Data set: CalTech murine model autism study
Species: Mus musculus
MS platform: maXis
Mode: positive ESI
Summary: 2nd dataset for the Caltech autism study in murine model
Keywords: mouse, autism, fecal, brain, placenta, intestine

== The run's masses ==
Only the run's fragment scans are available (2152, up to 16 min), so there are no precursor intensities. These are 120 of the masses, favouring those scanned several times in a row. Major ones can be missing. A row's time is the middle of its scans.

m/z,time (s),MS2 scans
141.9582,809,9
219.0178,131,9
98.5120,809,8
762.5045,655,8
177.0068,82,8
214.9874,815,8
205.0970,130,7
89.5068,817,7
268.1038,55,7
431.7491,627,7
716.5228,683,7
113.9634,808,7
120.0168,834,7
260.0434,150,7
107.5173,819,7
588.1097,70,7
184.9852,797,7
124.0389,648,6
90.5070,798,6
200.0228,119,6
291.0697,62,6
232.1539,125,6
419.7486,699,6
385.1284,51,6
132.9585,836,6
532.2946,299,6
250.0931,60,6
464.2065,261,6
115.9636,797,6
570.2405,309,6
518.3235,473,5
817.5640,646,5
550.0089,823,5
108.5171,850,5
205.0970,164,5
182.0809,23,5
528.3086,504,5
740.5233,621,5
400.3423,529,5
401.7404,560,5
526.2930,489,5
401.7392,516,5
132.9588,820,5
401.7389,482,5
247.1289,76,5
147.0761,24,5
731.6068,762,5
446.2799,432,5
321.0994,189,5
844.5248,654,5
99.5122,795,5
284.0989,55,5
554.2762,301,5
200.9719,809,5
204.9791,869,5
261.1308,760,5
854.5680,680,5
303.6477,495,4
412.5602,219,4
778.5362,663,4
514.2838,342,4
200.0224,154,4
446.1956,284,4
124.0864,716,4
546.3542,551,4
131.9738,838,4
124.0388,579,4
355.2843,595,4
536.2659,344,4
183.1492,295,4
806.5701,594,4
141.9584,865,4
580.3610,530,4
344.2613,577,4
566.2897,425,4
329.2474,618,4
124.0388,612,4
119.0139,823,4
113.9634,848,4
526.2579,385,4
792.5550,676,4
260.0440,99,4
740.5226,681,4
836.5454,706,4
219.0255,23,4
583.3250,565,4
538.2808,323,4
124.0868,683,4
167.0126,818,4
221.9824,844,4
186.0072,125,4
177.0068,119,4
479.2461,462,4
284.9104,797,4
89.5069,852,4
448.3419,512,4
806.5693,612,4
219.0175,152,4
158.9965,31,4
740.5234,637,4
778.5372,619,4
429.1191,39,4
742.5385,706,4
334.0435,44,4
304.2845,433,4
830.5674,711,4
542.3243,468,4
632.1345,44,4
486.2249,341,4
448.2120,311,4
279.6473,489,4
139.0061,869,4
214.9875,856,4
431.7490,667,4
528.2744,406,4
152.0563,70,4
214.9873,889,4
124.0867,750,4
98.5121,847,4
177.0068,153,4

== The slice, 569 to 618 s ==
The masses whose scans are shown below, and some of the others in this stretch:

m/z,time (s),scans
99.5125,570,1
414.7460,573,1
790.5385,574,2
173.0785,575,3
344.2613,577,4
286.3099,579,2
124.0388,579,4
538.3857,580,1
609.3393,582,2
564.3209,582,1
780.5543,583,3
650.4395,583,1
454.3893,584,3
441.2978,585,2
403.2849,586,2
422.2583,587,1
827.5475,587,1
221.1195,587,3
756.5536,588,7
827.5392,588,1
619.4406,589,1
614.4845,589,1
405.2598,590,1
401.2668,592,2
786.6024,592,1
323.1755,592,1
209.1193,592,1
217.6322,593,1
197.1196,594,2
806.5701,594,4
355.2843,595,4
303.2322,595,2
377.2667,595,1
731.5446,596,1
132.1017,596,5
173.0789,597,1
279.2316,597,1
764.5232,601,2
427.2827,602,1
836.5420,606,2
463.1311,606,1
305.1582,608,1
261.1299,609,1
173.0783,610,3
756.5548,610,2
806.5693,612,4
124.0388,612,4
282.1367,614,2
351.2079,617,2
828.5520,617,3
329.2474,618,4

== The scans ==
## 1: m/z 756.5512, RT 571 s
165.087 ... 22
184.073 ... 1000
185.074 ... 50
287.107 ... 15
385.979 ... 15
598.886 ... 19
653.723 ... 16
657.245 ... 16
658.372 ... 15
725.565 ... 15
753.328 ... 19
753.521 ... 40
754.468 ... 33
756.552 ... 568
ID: phosphatidylcholine; PC 34:3; C42H78NO8P; [M+H]+.
Assigned peaks:
756.552: C42H79NO8P+ precursor
184.073: C5H15NO4P+

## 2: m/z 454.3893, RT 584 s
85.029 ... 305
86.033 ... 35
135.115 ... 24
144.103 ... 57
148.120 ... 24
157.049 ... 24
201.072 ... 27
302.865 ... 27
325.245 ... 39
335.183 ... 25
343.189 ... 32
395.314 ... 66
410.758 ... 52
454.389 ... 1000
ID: The ion is C27H52NO4+. Confidence 0.91.
Assigned peaks:
454.389: C27H52NO4+ precursor
395.314: C24H43O4+ (C3H9N lost)
157.049: C7H9O4+
85.029: C4H5O2+

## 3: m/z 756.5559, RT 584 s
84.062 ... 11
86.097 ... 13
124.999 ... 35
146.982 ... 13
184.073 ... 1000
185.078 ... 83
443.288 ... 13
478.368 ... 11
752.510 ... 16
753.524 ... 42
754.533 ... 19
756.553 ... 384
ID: Level 3: PC 34:3 | C42H78NO8P | [M+H]+.
Assigned peaks:
756.553: C42H79NO8P+ precursor
184.073: C5H15NO4P+

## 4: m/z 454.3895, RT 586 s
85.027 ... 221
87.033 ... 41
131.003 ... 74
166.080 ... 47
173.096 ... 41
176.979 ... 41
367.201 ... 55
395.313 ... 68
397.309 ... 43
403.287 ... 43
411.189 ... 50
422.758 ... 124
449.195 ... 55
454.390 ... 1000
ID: Tentative composition C27H52NO4+.

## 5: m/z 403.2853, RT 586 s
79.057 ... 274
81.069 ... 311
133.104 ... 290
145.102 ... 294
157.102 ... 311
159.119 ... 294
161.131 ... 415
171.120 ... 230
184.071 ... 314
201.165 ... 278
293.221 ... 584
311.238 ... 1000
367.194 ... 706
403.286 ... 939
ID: No annotation.

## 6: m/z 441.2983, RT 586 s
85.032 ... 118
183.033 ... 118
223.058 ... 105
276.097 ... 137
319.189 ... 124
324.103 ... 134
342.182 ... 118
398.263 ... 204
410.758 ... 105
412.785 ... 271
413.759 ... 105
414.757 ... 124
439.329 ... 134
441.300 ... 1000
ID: No confident match or formula.

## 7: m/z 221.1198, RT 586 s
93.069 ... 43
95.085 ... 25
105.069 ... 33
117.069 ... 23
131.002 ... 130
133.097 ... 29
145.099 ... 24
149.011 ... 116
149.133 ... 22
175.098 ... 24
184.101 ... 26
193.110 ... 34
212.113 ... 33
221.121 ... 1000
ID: Unknown.

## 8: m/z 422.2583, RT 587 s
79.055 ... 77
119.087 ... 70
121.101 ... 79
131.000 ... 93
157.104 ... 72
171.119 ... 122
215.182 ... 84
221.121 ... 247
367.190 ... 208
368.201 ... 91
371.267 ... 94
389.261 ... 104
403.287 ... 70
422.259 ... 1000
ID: No annotation.

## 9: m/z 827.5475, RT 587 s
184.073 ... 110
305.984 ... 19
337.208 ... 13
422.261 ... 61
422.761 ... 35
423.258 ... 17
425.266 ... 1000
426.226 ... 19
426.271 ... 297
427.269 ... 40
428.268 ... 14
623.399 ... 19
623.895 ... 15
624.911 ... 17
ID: The ion is C50H76NaO8+. Confidence 0.92.

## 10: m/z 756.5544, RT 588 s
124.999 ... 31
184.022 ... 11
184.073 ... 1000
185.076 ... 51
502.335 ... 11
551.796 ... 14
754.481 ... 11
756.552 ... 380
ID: Level 3: PC 34:3 | C42H78NO8P | [M+H]+. Only the total of carbons and double bonds is known.
Assigned peaks:
756.552: C42H79NO8P+ precursor
184.073: C5H15NO4P+

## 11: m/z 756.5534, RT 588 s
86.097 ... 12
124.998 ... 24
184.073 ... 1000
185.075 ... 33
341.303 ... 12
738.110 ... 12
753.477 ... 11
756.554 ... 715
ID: Fragments are those of a phosphatidylcholine. Mass fits PC 34:3, C42H78NO8P, as [M+H]+.
Assigned peaks:
756.554: C42H79NO8P+ precursor
184.073: C5H15NO4P+

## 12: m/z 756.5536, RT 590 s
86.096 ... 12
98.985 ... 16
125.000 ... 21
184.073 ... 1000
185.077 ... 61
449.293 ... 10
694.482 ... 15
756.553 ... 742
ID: [M+H]+ of PC 34:3, C42H78NO8P (rule-based lipid annotation).
Assigned peaks:
756.553: C42H79NO8P+ precursor
184.073: C5H15NO4P+

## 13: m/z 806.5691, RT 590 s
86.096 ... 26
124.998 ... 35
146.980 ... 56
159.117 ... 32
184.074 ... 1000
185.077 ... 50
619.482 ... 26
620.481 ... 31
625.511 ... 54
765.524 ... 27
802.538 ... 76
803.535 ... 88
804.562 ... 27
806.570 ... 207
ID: C46H81NO8P+; most likely C46H80NO8P as [M+H]+. No structure assigned. Confidence 0.93.
Assigned peaks:
806.570: C46H81NO8P+ precursor
184.074: C5H15NO4P+

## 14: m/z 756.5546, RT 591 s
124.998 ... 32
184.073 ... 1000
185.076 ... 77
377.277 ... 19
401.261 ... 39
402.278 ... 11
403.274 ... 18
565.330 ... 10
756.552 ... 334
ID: PC 34:3, C42H78NO8P, [M+H]+; phosphatidylcholine by its class-specific fragments.
Assigned peaks:
756.552: C42H79NO8P+ precursor
184.073: C5H15NO4P+

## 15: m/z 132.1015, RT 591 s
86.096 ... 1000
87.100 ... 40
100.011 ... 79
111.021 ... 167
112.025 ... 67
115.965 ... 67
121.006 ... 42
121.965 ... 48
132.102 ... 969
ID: [M+H]+ of C6H13NO2; a weak lead is Leucine, CC(C)CC(N)C(=O)O or something close to it. A better scan would help confirm this. Confidence 0.52.
Assigned peaks:
132.102: C6H14NO2+ precursor
86.096: C5H12N+ (CH2O2 lost)

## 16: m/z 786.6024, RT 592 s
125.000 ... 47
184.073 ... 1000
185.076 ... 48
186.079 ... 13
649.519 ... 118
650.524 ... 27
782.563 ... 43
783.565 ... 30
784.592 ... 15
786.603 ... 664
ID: Lipid: PC 36:2 (C44H84NO8P, [M+H]+).
Assigned peaks:
786.603: C44H85NO8P+ precursor
184.073: C5H15NO4P+
125.000: C2H6O4P+

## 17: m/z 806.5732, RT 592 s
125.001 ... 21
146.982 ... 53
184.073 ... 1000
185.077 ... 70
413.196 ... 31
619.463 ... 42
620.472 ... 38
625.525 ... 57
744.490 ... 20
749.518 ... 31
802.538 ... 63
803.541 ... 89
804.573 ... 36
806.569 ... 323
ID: C46H81NO8P+; most likely C46H80NO8P as [M+H]+. No structure assigned. A better scan would help confirm this. Confidence 0.89.
Assigned peaks:
806.569: C46H81NO8P+ precursor
184.073: C5H15NO4P+

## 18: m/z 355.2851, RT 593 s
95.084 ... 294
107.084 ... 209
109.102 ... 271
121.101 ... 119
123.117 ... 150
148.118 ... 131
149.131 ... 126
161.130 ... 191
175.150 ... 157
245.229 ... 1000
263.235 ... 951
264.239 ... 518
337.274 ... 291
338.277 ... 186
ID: Precursor loses H2O to 337.274.

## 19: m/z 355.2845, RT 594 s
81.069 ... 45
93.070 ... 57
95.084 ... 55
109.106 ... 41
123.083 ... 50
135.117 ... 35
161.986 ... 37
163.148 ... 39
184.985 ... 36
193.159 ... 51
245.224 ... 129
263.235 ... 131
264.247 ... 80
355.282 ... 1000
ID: The ion is C21H39O4+.

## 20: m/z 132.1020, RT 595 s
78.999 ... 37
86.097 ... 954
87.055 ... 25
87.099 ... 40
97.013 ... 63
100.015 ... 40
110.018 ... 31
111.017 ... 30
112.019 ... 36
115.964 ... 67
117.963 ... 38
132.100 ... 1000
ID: [M+H]+ of C6H13NO2; a weak lead is Leucine, CC(C)CC(N)C(=O)O or something close to it. Confidence 0.53. Likely class: Carboxylic acids and derivatives. A better scan would help confirm this.
Assigned peaks:
132.100: C6H14NO2+ precursor
86.097: C5H12N+ (CH2O2 lost)

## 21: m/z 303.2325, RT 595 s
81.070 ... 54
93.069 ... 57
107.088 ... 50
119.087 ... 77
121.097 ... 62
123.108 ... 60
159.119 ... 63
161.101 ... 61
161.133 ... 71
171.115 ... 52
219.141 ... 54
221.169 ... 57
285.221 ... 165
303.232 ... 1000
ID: The ion is C20H31O2+.

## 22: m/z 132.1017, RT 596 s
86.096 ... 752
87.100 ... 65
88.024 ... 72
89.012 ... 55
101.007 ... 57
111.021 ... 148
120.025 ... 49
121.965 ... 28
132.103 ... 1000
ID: [M+H]+ of C6H13NO2; a weak lead is Leucine, CC(C)CC(N)C(=O)O or something close to it. A better scan would help confirm this. Confidence 0.67.
Assigned peaks:
132.103: C6H14NO2+ precursor
86.096: C5H12N+ (CH2O2 lost)

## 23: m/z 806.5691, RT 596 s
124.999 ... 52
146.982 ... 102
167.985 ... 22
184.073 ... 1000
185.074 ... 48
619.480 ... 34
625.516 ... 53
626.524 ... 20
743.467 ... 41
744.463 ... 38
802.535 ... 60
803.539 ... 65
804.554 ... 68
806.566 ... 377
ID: C46H81NO8P+; most likely C46H80NO8P as [M+H]+. No structure assigned. Confidence 0.88. Likely class: Glycerophospholipids.
Assigned peaks:
806.566: C46H81NO8P+ precursor
184.073: C5H15NO4P+
124.999: C2H6O4P+

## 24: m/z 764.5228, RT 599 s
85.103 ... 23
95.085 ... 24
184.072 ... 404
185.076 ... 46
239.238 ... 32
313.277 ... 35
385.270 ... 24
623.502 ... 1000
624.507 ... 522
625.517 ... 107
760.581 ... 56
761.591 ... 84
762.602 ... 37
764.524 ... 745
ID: The ion is C43H75NO8P+. Confidence 0.99.
Assigned peaks:
764.524: C43H75NO8P+ precursor
625.517: C41H69O4+ (C2H6NO4P lost)
623.502: C41H67O4+ (C2H8NO4P lost)
184.072: C5H15NO4P+

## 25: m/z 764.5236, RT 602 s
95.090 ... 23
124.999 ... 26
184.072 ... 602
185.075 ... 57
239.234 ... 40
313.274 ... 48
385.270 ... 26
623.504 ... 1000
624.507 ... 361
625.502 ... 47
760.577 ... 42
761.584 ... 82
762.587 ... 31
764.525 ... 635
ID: The ion is C43H75NO8P+. Confidence 0.99.
Assigned peaks:
764.525: C43H75NO8P+ precursor
623.504: C41H67O4+ (C2H8NO4P lost)
313.274: C19H37O3+
184.072: C5H15NO4P+

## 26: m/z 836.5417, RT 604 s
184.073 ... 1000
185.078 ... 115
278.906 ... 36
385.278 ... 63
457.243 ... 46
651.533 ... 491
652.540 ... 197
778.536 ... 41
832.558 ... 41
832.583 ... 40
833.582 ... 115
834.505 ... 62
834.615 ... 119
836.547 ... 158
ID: Level 3: PS 40:6 | C46H78NO10P | [M+H]+.
Assigned peaks:
836.547: C46H79NO10P+ precursor
778.536: C44H77NO8P+ (C2H2O2 lost)
652.540: C39H75NO4P+ (C7H4O6 lost)

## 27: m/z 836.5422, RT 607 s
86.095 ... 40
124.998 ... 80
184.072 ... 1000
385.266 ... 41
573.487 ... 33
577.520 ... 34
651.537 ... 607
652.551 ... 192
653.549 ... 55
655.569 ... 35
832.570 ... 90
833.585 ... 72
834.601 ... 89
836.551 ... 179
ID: phosphatidylserine; PS 40:6; C46H78NO10P; [M+H]+.
Assigned peaks:
836.551: C46H79NO10P+ precursor
653.549: C43H73O4+ (C3H6NO6P lost)
652.551: C39H74NO6+ (C7H5O4P lost)

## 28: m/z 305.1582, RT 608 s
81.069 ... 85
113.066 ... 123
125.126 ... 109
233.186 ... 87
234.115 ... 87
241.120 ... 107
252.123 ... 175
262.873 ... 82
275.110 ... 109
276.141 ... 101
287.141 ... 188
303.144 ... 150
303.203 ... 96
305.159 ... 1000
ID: No confident match or formula.

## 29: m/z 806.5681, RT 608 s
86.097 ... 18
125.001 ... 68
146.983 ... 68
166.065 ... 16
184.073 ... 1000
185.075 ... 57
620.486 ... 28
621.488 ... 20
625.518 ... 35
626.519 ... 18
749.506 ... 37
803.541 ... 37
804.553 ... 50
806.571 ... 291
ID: C46H81NO8P+; most likely C46H80NO8P as [M+H]+. No structure assigned. Confidence 0.91.
Assigned peaks:
806.571: C46H81NO8P+ precursor
184.073: C5H15NO4P+
146.983: C4H4O4P+

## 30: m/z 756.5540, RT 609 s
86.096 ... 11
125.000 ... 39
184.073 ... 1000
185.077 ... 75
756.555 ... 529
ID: C42H79NO8P+; most likely C42H78NO8P as [M+H]+. No structure assigned. Confidence 0.98. Likely class: Glycerophospholipids.
Assigned peaks:
756.555: C42H79NO8P+ precursor
184.073: C5H15NO4P+

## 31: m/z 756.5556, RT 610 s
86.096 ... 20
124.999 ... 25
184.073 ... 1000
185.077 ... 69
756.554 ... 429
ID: C42H79NO8P+; most likely C42H78NO8P as [M+H]+. No structure assigned. Confidence 0.98. Likely class: Glycerophospholipids.
Assigned peaks:
756.554: C42H79NO8P+ precursor
184.073: C5H15NO4P+

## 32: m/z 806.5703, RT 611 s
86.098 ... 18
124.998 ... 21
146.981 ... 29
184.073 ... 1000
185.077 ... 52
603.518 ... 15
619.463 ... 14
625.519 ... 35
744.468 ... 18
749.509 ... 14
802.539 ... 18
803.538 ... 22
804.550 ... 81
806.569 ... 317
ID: C46H81NO8P+; most likely C46H80NO8P as [M+H]+. No structure assigned. Confidence 0.92.
Assigned peaks:
806.569: C46H81NO8P+ precursor
184.073: C5H15NO4P+

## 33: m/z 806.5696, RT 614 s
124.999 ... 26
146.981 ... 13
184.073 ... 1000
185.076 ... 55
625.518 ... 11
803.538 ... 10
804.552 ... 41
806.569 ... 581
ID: Lipid: PC 38:6 (C46H80NO8P, [M+H]+).
Assigned peaks:
806.569: C46H81NO8P+ precursor
184.073: C5H15NO4P+

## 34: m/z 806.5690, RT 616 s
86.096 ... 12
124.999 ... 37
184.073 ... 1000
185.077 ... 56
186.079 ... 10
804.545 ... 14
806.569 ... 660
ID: Level 3: PC 38:6 | C46H80NO8P | [M+H]+.
Assigned peaks:
806.569: C46H81NO8P+ precursor
184.073: C5H15NO4P+

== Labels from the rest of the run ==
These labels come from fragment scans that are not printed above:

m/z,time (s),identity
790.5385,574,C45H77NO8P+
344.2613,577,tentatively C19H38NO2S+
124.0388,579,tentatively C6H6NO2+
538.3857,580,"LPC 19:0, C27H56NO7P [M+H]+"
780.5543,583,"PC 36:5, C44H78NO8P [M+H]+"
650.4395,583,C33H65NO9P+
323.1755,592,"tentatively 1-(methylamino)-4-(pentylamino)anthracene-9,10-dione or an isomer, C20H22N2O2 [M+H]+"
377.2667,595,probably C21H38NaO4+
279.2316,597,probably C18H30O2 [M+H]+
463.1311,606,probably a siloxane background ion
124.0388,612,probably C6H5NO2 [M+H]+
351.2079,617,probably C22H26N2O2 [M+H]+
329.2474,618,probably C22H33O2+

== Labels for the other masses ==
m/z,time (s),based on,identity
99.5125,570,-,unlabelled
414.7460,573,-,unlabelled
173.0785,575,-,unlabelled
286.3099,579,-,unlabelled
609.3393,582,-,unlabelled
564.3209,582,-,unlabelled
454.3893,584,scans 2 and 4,C27H52NO4+
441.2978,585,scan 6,unlabelled
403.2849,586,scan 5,unlabelled
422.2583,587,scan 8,unlabelled
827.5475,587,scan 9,C50H76NaO8+
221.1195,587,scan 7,unlabelled
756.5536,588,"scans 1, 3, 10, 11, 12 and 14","PC 34:3, C42H78NO8P [M+H]+"
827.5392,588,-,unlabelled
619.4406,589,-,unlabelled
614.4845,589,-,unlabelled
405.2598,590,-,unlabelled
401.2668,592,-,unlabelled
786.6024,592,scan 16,"PC 36:2, C44H84NO8P [M+H]+"
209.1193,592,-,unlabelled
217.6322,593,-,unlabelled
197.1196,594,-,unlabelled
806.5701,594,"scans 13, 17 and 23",probably C46H80NO8P [M+H]+
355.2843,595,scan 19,probably C21H39O4+
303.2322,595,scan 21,probably C20H31O2+
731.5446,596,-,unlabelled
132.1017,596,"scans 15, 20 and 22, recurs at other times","tentatively Leucine or an isomer, C6H13NO2 [M+H]+ (perhaps background, or a peak's tail)"
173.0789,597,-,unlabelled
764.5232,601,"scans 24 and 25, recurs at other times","C43H75NO8P+ (perhaps background, or a peak's tail)"
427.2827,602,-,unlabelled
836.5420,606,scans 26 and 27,"PS 40:6, C46H78NO10P [M+H]+"
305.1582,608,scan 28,unlabelled
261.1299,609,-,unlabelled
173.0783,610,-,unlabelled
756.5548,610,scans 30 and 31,probably C42H78NO8P [M+H]+
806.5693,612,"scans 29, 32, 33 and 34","PC 38:6, C46H80NO8P [M+H]+"
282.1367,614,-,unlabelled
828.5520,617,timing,probably [M+Na]+ of the molecule that gives 806.5693 (PC 38:6)

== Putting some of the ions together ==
- At 612 s, 2 masses probably come from one molecule, PC 38:6 (C46H80NO8P): 806.5693 [M+H]+ and 828.5520 [M+Na]+.